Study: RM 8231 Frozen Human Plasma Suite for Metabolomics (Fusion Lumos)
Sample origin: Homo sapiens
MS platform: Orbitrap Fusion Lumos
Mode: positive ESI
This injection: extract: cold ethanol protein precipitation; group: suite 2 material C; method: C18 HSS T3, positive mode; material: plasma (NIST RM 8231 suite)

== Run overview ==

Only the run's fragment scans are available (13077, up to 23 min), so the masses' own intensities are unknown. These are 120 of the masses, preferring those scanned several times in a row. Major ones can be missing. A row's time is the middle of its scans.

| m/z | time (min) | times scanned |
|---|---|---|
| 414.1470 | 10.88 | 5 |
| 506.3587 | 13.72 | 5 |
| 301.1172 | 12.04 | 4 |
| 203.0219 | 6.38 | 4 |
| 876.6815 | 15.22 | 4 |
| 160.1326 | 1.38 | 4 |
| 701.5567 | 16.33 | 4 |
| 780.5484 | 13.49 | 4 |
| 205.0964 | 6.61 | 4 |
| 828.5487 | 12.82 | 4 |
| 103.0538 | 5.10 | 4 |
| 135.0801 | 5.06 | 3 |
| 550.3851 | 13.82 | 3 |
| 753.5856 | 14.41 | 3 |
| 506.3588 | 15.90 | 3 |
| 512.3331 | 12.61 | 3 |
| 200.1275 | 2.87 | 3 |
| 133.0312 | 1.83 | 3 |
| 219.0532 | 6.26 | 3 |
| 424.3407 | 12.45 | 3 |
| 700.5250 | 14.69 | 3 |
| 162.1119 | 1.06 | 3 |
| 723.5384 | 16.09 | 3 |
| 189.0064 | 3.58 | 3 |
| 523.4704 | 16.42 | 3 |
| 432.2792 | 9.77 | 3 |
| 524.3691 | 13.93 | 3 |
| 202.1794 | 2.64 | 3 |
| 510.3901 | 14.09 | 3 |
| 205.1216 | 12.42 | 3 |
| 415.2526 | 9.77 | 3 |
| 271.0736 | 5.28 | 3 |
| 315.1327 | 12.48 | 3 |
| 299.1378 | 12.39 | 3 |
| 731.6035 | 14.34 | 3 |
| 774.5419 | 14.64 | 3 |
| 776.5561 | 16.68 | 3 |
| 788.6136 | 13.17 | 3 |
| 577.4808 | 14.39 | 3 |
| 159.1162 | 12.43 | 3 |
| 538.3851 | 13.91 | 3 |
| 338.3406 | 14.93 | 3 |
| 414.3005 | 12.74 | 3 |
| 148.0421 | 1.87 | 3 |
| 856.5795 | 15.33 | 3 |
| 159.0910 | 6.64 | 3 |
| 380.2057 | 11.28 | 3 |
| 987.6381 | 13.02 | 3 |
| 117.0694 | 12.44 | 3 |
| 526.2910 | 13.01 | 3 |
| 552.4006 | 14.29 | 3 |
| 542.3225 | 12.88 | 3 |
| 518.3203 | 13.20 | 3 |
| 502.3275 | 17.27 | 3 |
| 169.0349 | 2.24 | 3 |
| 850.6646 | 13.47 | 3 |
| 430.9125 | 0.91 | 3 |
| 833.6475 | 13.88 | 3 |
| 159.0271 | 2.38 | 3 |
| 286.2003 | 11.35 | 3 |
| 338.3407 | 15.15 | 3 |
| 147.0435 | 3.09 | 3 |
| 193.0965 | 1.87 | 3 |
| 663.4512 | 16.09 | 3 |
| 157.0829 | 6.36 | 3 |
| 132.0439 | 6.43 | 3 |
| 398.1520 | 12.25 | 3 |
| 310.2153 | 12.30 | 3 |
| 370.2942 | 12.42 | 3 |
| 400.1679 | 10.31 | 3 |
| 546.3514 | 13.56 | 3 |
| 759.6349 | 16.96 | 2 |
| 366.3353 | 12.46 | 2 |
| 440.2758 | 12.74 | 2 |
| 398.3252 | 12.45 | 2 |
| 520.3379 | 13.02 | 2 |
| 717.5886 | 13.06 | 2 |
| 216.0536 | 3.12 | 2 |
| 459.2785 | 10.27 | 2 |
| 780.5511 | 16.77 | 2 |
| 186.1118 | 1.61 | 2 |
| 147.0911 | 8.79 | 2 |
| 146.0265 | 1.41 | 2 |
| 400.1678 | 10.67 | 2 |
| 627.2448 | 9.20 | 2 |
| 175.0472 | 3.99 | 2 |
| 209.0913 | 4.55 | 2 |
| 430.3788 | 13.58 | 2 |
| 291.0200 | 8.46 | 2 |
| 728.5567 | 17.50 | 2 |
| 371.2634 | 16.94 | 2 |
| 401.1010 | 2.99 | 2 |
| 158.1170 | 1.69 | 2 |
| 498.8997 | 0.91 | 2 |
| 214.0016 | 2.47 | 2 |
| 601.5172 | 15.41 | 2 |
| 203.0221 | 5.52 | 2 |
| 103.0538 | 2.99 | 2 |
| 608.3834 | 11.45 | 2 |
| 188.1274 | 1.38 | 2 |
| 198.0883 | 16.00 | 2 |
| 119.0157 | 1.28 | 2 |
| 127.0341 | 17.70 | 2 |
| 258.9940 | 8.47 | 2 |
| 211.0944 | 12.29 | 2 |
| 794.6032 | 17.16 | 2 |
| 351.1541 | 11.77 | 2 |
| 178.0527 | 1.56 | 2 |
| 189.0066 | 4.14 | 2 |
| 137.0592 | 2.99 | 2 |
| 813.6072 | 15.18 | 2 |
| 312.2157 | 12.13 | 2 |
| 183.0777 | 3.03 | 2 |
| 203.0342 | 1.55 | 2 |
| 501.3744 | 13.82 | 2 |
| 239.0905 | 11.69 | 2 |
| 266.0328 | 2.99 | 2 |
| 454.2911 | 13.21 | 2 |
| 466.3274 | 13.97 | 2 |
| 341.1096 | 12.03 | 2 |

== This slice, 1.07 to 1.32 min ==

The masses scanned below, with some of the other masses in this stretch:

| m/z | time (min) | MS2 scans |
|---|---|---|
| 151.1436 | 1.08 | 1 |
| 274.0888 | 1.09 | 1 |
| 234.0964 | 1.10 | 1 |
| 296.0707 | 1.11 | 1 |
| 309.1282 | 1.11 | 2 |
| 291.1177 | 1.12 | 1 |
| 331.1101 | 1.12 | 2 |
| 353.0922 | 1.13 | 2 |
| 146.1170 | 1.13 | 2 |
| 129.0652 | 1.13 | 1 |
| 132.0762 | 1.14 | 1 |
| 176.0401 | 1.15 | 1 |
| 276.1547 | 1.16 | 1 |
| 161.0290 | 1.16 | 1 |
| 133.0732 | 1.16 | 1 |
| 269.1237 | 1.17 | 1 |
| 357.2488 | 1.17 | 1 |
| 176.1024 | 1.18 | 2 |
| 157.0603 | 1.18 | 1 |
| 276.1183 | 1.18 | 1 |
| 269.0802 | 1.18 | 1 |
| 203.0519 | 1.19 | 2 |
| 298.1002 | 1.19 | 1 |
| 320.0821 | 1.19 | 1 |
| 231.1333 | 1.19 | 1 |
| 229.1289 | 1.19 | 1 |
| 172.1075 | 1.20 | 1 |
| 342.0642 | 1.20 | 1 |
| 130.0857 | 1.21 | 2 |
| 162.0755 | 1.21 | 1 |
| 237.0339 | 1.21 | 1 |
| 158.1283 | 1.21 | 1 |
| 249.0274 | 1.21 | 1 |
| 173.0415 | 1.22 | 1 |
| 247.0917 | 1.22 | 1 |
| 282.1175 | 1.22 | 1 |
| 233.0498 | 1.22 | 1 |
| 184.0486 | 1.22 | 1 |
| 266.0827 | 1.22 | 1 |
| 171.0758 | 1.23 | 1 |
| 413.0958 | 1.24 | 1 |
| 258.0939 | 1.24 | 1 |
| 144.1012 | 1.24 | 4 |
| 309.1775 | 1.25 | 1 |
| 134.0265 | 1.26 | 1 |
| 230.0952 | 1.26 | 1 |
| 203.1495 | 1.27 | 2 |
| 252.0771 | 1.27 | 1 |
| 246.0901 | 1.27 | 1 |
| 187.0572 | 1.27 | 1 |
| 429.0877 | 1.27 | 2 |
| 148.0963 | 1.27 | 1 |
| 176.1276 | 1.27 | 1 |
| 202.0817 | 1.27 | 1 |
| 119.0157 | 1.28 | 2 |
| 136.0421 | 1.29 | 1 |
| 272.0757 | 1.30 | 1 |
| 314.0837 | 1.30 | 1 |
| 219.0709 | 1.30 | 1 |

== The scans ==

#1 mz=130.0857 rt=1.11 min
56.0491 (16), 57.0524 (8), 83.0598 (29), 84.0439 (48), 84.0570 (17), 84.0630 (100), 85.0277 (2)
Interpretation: Ion C6H12NO2+, likely [M+H]+ of C6H11NO2; structure open. Much of the strong signal is not assigned to this ion.

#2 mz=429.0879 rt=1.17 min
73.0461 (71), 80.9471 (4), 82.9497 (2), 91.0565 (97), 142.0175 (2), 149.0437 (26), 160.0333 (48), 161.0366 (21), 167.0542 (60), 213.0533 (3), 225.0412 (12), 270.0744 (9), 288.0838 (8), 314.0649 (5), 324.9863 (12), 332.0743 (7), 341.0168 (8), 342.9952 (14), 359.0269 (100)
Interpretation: Reads as siloxane background ion. Estimated probability 0.95.

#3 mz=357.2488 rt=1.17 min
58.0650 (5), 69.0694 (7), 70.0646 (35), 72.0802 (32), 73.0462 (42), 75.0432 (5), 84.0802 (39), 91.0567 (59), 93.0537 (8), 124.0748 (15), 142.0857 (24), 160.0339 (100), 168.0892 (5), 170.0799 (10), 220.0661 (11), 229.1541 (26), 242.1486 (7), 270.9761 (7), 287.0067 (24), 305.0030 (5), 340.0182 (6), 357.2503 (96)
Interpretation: Small ions: 170.0799 C8H12NO3+, 142.0857 C7H12NO2+, 124.0748 C7H10NO+, 93.0537 C3H9O3+, 84.0802 C5H10N+, 75.0432 C3H7O2+, 72.0802 C4H10N+, 70.0646 C4H8N+, 69.0694 C5H9+. Often a marker: 84.0802 (lysine or pipecolate immonium), 70.0646 (proline immonium); isomers are possible.

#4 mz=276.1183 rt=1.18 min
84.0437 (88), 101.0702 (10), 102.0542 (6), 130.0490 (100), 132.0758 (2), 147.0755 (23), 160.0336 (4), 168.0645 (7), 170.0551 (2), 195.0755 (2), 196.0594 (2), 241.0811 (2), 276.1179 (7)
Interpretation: Level 2: gamma-Glutamylglutamine | C10H17N3O6 | [M+H]+ | NC(=O)CCC(NC(=O)CCC(N)C(=O)O)C(=O)O Ambiguous: Glu-Gln (NC(=O)CCC(NC(=O)C(N)CCC(=O)O)C(=O)O) fits too.
Fragment ions:
  276.1179 C10H18N3O6+ precursor
  241.0811 C10H13N2O5+ loss of H2O + NH3
  196.0594 C9H10NO4+
  168.0645 C8H10NO3+ loss of C2H8N2O3
  147.0755 C5H11N2O3+ loss of C5H7NO3
  130.0490 C5H8NO3+ loss of C5H10N2O3
  101.0702 C4H9N2O+ loss of C6H9NO5
  84.0437 C4H6NO+ loss of C6H12N2O5

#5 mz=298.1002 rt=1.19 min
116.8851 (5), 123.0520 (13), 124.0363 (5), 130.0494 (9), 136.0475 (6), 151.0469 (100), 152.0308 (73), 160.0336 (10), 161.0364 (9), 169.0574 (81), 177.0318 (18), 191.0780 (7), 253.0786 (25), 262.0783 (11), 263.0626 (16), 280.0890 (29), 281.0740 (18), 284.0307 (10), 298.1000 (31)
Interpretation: Comes out with scan 4, and the two masses fit one molecule, C10H17N3O6, as [M+H]+ there and [M+Na]+ here. Likely gamma-Glutamylglutamine, NC(=O)CCC(NC(=O)CCC(N)C(=O)O)C(=O)O (C10H17N3O6, [M+Na]+). Estimated probability 0.84. Likely class: Carboxylic acids and derivatives.
Fragment ions:
  298.1000 C10H17N3NaO6+ precursor
  280.0890 C10H15N3NaO5+ loss of H2O
  253.0786 C9H14N2NaO5+ loss of CH3NO
  191.0780 C8H12N2NaO2+ loss of C2H5NO4
  169.0574 C5H10N2NaO3+ loss of C5H7NO3
  160.0336 C4H6N3O4+ loss of C6H11NaO2
  152.0308 C5H7NNaO3+ loss of C5H10N2O3
  151.0469 C5H8N2NaO2+ loss of C5H9NO4
  136.0475 C4H7N3NaO+ loss of C6H10O5
  130.0494 C5H8NO3+ loss of C5H9N2NaO3
  124.0363 C4H7NNaO2+ loss of C6H10N2O4
  123.0520 C4H8N2NaO+ loss of C6H9NO5
Ranked candidates for C10H17N3O6 [M+Na]+:
  gamma-Glutamylglutamine, NC(=O)CCC(NC(=O)CCC(N)C(=O)O)C(=O)O: 84%
  none of these: 16%

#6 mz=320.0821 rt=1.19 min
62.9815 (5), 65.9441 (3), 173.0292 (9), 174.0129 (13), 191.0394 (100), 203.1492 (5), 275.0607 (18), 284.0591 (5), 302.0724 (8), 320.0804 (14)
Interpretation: Appears at about the same time as scan 4, and the two masses fit one molecule, C10H17N3O6, as [M+H]+ there and [M+2Na-H]+ here. Without that clue: Precursor loses CH3NO to 275.0607, C5H7NO3 to 191.0394.

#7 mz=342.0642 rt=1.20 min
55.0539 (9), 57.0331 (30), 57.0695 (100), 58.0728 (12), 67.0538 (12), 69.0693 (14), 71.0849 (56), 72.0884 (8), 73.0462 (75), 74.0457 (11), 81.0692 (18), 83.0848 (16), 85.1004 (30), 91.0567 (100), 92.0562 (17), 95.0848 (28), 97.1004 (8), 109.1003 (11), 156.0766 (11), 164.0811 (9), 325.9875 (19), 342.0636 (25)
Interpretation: Small ions: 109.1003 C8H13+, 97.1004 C7H13+, 95.0848 C7H11+, 85.1004 C6H13+, 83.0848 C6H11+, 81.0692 C6H9+, 71.0849 C5H11+, 69.0693 C5H9+, 67.0538 C5H7+, 57.0695 C4H9+, 57.0331 C3H5O+, 55.0539 C4H7+.

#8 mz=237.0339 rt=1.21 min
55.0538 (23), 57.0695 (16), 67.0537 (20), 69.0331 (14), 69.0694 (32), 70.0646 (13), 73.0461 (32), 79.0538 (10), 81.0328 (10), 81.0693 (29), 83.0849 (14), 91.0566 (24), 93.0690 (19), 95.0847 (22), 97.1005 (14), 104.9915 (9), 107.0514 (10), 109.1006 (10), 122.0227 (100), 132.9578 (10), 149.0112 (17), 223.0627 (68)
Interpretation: Small ions: 81.0328 C5H5O+, 79.0538 C6H7+, 69.0331 C4H5O+, 67.0537 C5H7+, 55.0538 C4H7+.

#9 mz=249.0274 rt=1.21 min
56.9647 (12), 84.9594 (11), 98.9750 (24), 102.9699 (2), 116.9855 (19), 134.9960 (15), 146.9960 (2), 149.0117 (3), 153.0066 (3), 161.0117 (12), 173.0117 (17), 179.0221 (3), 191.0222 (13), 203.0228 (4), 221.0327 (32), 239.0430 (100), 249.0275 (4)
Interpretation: Reads as calcium adduct ion (CaC7H13O7+). Estimated probability 0.95.

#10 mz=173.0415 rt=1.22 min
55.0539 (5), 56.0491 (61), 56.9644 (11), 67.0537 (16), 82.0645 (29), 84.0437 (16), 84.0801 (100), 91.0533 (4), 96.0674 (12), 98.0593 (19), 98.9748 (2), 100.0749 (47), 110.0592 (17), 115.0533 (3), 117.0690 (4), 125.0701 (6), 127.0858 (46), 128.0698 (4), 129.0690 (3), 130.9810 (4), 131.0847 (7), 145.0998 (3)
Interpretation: No annotation.

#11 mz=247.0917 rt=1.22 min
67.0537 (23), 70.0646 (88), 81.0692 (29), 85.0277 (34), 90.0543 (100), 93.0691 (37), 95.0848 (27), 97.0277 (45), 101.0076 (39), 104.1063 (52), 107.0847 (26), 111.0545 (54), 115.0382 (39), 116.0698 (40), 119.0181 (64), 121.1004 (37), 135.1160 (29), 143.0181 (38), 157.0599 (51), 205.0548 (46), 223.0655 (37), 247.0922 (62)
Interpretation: The ion is C9H15N2O6+. Estimated probability 0.97. Likely class: Carboxylic acids and derivatives. A better scan would help confirm this.
Fragment ions:
  247.0922 C9H15N2O6+ precursor
  157.0599 C6H9N2O3+ loss of C3H6O3
  116.0698 C5H10NO2+ loss of C4H5NO4
  115.0382 C5H7O3+ loss of C4H8N2O3
  111.0545 C5H7N2O+ loss of C4H8O5
  107.0847 C8H11+ loss of CH4N2O6
  97.0277 C5H5O2+ loss of C4H10N2O4
  95.0848 C7H11+ loss of C2H4N2O6
  93.0691 C7H9+ loss of C2H6N2O6
  90.0543 C3H8NO2+ loss of C6H7NO4
  85.0277 C4H5O2+ loss of C5H10N2O4
  81.0692 C6H9+ loss of C3H6N2O6
  70.0646 C4H8N+ loss of C5H7NO6
  67.0537 C5H7+ loss of C4H8N2O6
Ranked candidates:
  O=C(O)CN(CO)CCN(CC(=O)O)CC(=O)O as [M+H-H2O]+: 15%
  C=[N+](CCN(CC(=O)O)CC(=O)O)CC(=O)O as [M]+: 6%
  none of these: 79%

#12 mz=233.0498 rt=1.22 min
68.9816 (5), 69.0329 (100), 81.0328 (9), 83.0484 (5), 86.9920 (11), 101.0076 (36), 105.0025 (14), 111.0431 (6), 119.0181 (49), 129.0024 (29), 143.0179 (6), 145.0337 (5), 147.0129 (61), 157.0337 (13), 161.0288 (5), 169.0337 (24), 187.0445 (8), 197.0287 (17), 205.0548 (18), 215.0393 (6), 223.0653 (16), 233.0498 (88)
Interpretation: Precursor loses CO to 205.0548, 2 H2O to 197.0287, CH2O2 + H2O to 169.0337, C5H8O4 to 101.0076.

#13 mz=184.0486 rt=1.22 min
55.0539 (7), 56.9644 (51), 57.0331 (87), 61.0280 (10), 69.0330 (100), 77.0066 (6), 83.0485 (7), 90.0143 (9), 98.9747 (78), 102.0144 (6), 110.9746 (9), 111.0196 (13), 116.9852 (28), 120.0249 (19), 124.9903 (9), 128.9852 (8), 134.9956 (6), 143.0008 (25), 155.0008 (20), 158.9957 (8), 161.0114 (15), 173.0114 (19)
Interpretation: Small ions: 61.0280 C2H5O2+.

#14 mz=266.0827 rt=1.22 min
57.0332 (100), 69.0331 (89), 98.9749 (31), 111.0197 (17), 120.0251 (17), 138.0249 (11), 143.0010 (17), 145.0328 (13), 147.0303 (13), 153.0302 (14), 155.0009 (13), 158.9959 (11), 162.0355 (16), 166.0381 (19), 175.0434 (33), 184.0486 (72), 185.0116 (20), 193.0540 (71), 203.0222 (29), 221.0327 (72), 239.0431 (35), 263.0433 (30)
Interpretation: Precursor loses C6H10O4 to 120.0251. Small ions: 69.0331 C4H5O+, 57.0332 C3H5O+.

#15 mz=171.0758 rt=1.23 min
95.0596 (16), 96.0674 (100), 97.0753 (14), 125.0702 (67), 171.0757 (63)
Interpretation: [M+H]+ of C7H10N2O3; best candidate, uncertain: 1-methyl-5-imidazolelactic acid, Cn1cncc1CC(O)C(=O)O. Estimated probability 0.64.
Fragment ions:
  171.0757 C7H11N2O3+ precursor
  125.0702 C6H9N2O+ loss of CH2O2
  97.0753 C5H9N2+ loss of C2H2O3
  95.0596 C5H7N2+ loss of C2H4O3
Ranked candidates for C7H10N2O3 [M+H]+:
  1-methyl-5-imidazolelactic acid, Cn1cncc1CC(O)C(=O)O: 64%
  2-hydroxy-3-(1-methylimidazol-4-yl)propanoic acid, Cn1cnc(CC(O)C(=O)O)c1: 7%
  none of these: 29%

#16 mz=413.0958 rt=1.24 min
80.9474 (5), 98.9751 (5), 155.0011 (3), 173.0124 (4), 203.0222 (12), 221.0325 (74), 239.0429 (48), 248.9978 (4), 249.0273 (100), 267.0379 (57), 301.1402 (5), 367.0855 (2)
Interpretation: Formula candidates: C12H21N4O10S+, score 0.10. Precursor loses C6H10O4 to 267.0379.

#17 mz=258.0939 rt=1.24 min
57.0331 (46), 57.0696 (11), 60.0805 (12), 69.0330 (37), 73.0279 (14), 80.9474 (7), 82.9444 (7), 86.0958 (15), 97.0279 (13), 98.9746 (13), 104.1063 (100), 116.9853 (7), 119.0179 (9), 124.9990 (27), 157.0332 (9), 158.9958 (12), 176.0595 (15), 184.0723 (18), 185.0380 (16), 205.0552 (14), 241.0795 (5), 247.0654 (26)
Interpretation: Formula candidates: C15H16NOS+, score 0.21; C9H17NNaO6+, score 0.08. Small ions: 104.1063 C5H14NO+, 86.0958 C5H12N+, 73.0279 C3H5O2+, 69.0330 C4H5O+, 60.0805 C3H10N+, 57.0696 C4H9+, 57.0331 C3H5O+. Often a marker: 104.1063 (choline); isomers are possible.

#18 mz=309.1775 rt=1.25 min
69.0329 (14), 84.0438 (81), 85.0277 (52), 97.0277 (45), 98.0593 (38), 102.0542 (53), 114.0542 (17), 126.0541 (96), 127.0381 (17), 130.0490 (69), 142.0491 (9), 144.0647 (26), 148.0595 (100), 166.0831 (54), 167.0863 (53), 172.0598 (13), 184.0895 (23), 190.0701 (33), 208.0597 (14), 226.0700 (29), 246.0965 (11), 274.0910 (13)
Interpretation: Tentative composition C14H26N2NaO4+. Another ion of the same compound would help confirm this. Estimated probability 0.67.
Fragment ions:
  172.0598 C7H10NO4+ loss of C7H16NNa
  166.0831 C7H13NNaO2+ loss of C7H13NO2
  148.0595 C5H10NO4+ loss of C9H16NNa
  144.0647 C6H10NO3+ loss of C8H16NNaO
  142.0491 C6H8NO3+ loss of C8H18NNaO
  130.0490 C5H8NO3+ loss of C9H18NNaO
  127.0381 C6H7O3+ loss of C8H19N2NaO
  126.0541 C6H8NO2+ loss of C8H18NNaO2
  114.0542 C5H8NO2+ loss of C9H18NNaO2
  102.0542 C4H8NO2+
  98.0593 C5H8NO+
  97.0277 C5H5O2+
  85.0277 C4H5O2+
  84.0438 C4H6NO+
  69.0329 C4H5O+

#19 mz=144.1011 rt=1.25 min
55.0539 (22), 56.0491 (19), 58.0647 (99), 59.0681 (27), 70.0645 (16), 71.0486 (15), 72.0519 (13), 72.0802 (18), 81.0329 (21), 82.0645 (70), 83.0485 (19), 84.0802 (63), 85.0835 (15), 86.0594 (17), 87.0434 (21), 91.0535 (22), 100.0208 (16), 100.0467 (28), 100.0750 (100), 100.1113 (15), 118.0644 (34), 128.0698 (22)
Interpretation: Tentative composition C7H14NO2+. A better scan would help confirm this. Estimated probability 0.84.
Fragment ions:
  128.0698 C6H10NO2+ loss of CH4
  100.1113 C6H14N+ loss of CO2
  100.0750 C5H10NO+ loss of C2H4O
  91.0535 C7H7+ loss of 2 H2O + NH3
  87.0434 C4H7O2+ loss of C3H7N
  86.0594 C4H8NO+ loss of C3H6O
  84.0802 C5H10N+ loss of C2H4O2
  83.0485 C5H7O+ loss of C2H7NO
  82.0645 C5H8N+ loss of C2H6O2
  81.0329 C5H5O+
  72.0802 C4H10N+ loss of C3H4O2
  71.0486 C4H7O+ loss of C3H7NO
  70.0645 C4H8N+ loss of C3H6O2
  58.0647 C3H8N+ loss of C4H6O2
  56.0491 C3H6N+ loss of C4H8O2
  55.0539 C4H7+ loss of C3H7NO2

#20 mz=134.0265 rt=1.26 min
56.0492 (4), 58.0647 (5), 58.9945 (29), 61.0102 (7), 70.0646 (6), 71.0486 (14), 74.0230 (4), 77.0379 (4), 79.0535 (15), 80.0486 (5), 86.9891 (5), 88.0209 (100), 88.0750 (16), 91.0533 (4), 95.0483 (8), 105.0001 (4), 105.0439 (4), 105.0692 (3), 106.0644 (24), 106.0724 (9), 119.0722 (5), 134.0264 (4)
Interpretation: Likely Thiazolidine-4-carboxylic acid, O=C(O)C1CSCN1 (C4H7NO2S, [M+H]+). Estimated probability 0.72.
Fragment ions:
  134.0264 C4H8NO2S+ precursor
  88.0209 C3H6NS+ loss of CH2O2
  86.9891 C3H3OS+ loss of CH5NO
  71.0486 C4H7O+ loss of HNOS
  70.0646 C4H8N+ loss of O2S
  61.0102 C2H5S+ loss of C2H3NO2
  58.9945 C2H3S+ loss of C2H5NO2
  58.0647 C3H8N+ loss of CO2S
  56.0492 C3H6N+ loss of CH2O2S
Ranked candidates for C4H7NO2S [M+H]+:
  Thiazolidine-4-carboxylic acid, O=C(O)C1CSCN1: 72%
  3,4-dihydro-2H-1,3-thiazole-1-carboxylic acid, O=C(O)S1=CCNC1: 9%
  1,2-thiazolidine-4-carboxylic acid, O=C(O)C1CNSC1: 3%
  none of these: 16%

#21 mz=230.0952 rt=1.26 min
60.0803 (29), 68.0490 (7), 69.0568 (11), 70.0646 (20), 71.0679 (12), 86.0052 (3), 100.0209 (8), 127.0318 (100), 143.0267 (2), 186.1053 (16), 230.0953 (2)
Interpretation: C9H15N3O2S, seen as [M+H]+. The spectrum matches Ergothioneine, C[N+](C)(C)C(Cc1c[nH]c(=S)[nH]1)C(=O)[O-] (MSI level 2).
Fragment ions:
  230.0953 C9H16N3O2S+ precursor
  186.1053 C8H16N3S+ loss of CO2
  143.0267 C5H7N2OS+ loss of C4H9NO
  127.0318 C5H7N2S+ loss of C4H9NO2
  100.0209 C4H6NS+ loss of C5H10N2O2
  86.0052 C3H4NS+ loss of C6H12N2O2
  68.0490 C4H6N+ loss of C5H10N2O2S
  60.0803 C3H10N+ protonated trimethylamine

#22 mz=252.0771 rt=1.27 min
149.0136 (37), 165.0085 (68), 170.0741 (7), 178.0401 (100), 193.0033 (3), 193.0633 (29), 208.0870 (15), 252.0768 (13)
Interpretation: Appears at about the same time as scan 21, and together they fit one molecule, C9H15N3O2S, as [M+H]+ there and [M+Na]+ here. [M+Na]+ of C9H15N3O2S; best candidate, uncertain: Ergothioneine, C[N+](C)(C)C(Cc1cnc([S-])[nH]1)C(=O)O. Estimated probability 0.51. Likely class: Carboxylic acids and derivatives.
Fragment ions:
  252.0768 C9H15N3NaO2S+ precursor
  208.0870 C8H15N3NaS+ loss of CO2
  178.0401 C6H9N3NaS+ loss of C3H6O2
  170.0741 C7H12N3S+ loss of C2H3NaO2
  165.0085 C5H6N2NaOS+ loss of C4H9NO
  149.0136 C5H6N2NaS+ loss of C4H9NO2
Ranked candidates for C9H15N3O2S [M+Na]+:
  Ergothioneine, C[N+](C)(C)C(Cc1cnc([S-])[nH]1)C(=O)O: 51%
  none of these: 49%

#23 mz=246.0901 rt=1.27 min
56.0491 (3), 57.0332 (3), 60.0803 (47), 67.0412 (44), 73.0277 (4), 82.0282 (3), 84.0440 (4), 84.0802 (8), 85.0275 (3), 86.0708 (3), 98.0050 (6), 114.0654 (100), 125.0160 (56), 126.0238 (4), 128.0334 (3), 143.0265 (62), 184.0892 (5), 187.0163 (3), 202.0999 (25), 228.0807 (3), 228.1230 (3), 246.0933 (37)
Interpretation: Ion C9H16N3O3S+, likely [M]+ of C9H16N3O3S; structure open. Estimated probability 0.74.
Fragment ions:
  202.0999 C8H16N3OS+ loss of CO2
  184.0892 C8H14N3S+ loss of CH2O3
  143.0265 C5H7N2OS+ loss of C4H9NO2
  125.0160 C5H5N2S+ loss of C4H11NO3
  114.0654 C4H8N3O+ loss of C5H8O2S
  98.0050 C4H4NS+ loss of C5H12N2O3
  84.0802 C5H10N+ loss of C4H6N2O3S
  60.0803 C3H10N+ loss of C6H6N2O3S
Ranked candidates:
  C[N+](C)(C)C(C(=O)[O-])C(O)c1c[nH]c(=S)[nH]1 as [M]+: 18%
  C[N+](C)(C)C(Cc1cnc(SO)[nH]1)C(=O)O as [M]+: 6%
  none of these: 76%

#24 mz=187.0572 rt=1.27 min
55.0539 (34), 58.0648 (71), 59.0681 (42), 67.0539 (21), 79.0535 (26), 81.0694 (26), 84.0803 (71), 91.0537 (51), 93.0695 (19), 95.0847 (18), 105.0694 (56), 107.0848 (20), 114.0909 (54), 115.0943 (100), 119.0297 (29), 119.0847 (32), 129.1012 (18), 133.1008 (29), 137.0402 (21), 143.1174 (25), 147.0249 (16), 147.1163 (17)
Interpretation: Small ions: 55.0539 C4H7+.

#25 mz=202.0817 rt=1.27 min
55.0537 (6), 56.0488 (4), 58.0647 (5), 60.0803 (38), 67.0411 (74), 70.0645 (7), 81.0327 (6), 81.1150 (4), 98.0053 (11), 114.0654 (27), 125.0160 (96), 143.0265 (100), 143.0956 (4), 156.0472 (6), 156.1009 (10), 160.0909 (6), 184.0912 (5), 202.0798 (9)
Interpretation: Small ions: 114.0654 C4H8N3O+, 81.0327 C5H5O+, 70.0645 C4H8N+, 60.0803 C3H10N+, 55.0537 C4H7+.

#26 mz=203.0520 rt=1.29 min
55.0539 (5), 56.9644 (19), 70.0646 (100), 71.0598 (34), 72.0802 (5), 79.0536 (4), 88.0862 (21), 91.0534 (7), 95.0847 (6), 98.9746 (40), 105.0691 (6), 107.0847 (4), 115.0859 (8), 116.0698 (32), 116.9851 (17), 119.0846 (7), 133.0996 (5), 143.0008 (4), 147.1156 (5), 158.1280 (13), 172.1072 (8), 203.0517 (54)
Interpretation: Small ions: 105.0691 C8H9+, 91.0534 C7H7+, 71.0598 C3H7N2+.

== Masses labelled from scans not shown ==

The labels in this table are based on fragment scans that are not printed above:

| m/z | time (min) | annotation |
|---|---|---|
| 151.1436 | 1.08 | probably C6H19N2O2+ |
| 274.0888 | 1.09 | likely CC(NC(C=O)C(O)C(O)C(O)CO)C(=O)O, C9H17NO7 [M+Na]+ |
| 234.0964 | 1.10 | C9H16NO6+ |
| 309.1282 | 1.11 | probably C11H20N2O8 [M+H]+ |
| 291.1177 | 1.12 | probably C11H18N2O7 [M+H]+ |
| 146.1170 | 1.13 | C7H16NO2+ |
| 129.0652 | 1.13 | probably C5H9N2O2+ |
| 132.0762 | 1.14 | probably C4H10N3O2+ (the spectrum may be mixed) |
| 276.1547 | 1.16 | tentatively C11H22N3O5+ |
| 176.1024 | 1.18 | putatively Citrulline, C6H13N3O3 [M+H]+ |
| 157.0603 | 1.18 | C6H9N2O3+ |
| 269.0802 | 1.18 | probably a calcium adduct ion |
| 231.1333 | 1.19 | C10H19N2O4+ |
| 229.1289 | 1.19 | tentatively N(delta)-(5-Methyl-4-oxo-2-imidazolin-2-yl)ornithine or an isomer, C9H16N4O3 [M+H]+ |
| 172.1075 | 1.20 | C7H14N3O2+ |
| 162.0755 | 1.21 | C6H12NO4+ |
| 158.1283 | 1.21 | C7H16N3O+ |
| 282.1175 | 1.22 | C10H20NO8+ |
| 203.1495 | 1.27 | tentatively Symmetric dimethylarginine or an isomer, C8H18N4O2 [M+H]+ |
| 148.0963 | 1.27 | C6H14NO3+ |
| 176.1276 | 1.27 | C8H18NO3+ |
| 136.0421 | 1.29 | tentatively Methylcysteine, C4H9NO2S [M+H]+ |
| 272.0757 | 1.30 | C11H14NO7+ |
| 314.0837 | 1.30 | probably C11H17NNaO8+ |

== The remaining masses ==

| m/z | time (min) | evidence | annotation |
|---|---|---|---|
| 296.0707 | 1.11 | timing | probably [M+2Na-H]+ of the molecule that gives 274.0888 (likely CC(NC(C=O)C(O)C(O)C(O)CO)C(=O)O) |
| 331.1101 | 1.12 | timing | probably [M+Na]+ of the molecule that gives 309.1282 (C11H20N2O8) |
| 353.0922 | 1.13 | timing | probably [M+2Na-H]+ of the molecule that gives 309.1282 (C11H20N2O8) |
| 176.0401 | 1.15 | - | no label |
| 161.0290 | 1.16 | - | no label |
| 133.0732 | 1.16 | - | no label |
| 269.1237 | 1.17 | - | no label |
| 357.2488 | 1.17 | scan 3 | no label |
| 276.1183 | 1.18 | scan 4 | putatively gamma-Glutamylglutamine or an isomer, C10H17N3O6 [M+H]+ |
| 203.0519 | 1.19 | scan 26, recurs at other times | no label (perhaps background, or a peak's tail) |
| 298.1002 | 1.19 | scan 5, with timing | probably [M+Na]+ of the molecule that gives 276.1183 (putatively gamma-Glutamylglutamine or an isomer) |
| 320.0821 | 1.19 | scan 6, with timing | probably [M+2Na-H]+ of the molecule that gives 276.1183 (putatively gamma-Glutamylglutamine or an isomer) |
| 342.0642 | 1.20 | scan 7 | no label |
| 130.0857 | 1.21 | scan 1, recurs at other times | probably C6H11NO2 [M+H]+ (the spectrum may be mixed) (perhaps background, or a peak's tail) |
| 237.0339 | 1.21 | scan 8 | no label |
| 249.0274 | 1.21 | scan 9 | probably a calcium adduct ion |
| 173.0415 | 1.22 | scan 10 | no label |
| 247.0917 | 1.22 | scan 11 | probably C9H15N2O6+ |
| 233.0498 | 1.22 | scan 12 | no label |
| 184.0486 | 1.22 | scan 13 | no label |
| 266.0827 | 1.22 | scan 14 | no label |
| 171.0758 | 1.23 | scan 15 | tentatively 1-methyl-5-imidazolelactic acid, C7H10N2O3 [M+H]+ |
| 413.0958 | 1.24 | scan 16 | no label |
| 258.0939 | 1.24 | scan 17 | no label |
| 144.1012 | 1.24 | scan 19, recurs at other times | tentatively C7H14NO2+ (perhaps background, or a peak's tail) |
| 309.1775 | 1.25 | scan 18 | tentatively C14H26N2NaO4+ |
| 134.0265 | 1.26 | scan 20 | likely Thiazolidine-4-carboxylic acid, C4H7NO2S [M+H]+ |
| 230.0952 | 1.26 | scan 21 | putatively Ergothioneine, C9H15N3O2S [M+H]+ |
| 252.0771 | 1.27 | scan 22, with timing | probably [M+Na]+ of the molecule that gives 230.0952 (putatively Ergothioneine) |
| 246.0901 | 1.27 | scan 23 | probably C9H16N3O3S [M]+ |
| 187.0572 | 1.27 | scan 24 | no label |
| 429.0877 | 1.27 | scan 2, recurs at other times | probably a siloxane background ion (perhaps background, or a peak's tail) |
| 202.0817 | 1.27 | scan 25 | no label |
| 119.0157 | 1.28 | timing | probably [M+H-NH3]+ of the molecule that gives 136.0421 (tentatively Methylcysteine) |
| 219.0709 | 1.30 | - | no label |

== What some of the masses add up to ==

- At 1.09 min, 2 masses probably come from one molecule, likely CC(NC(C=O)C(O)C(O)C(O)CO)C(=O)O (C9H17NO7): 274.0888 [M+Na]+ and 296.0707 [M+2Na-H]+.
- At 1.11 min, 3 masses probably come from one molecule, C11H20N2O8: 309.1282 [M+H]+, 331.1101 [M+Na]+ and 353.0922 [M+2Na-H]+.
- At 1.18 min, 3 masses probably come from one molecule, putatively gamma-Glutamylglutamine or an isomer (C10H17N3O6): 276.1183 [M+H]+, 298.1002 [M+Na]+ and 320.0821 [M+2Na-H]+.
- At 1.26 min, 2 masses probably come from one molecule, putatively Ergothioneine (C9H15N3O2S): 230.0952 [M+H]+ and 252.0771 [M+Na]+.
- At 1.29 min, 2 masses probably come from one molecule, tentatively Methylcysteine (C4H9NO2S): 136.0421 [M+H]+ and 119.0157 [M+H-NH3]+.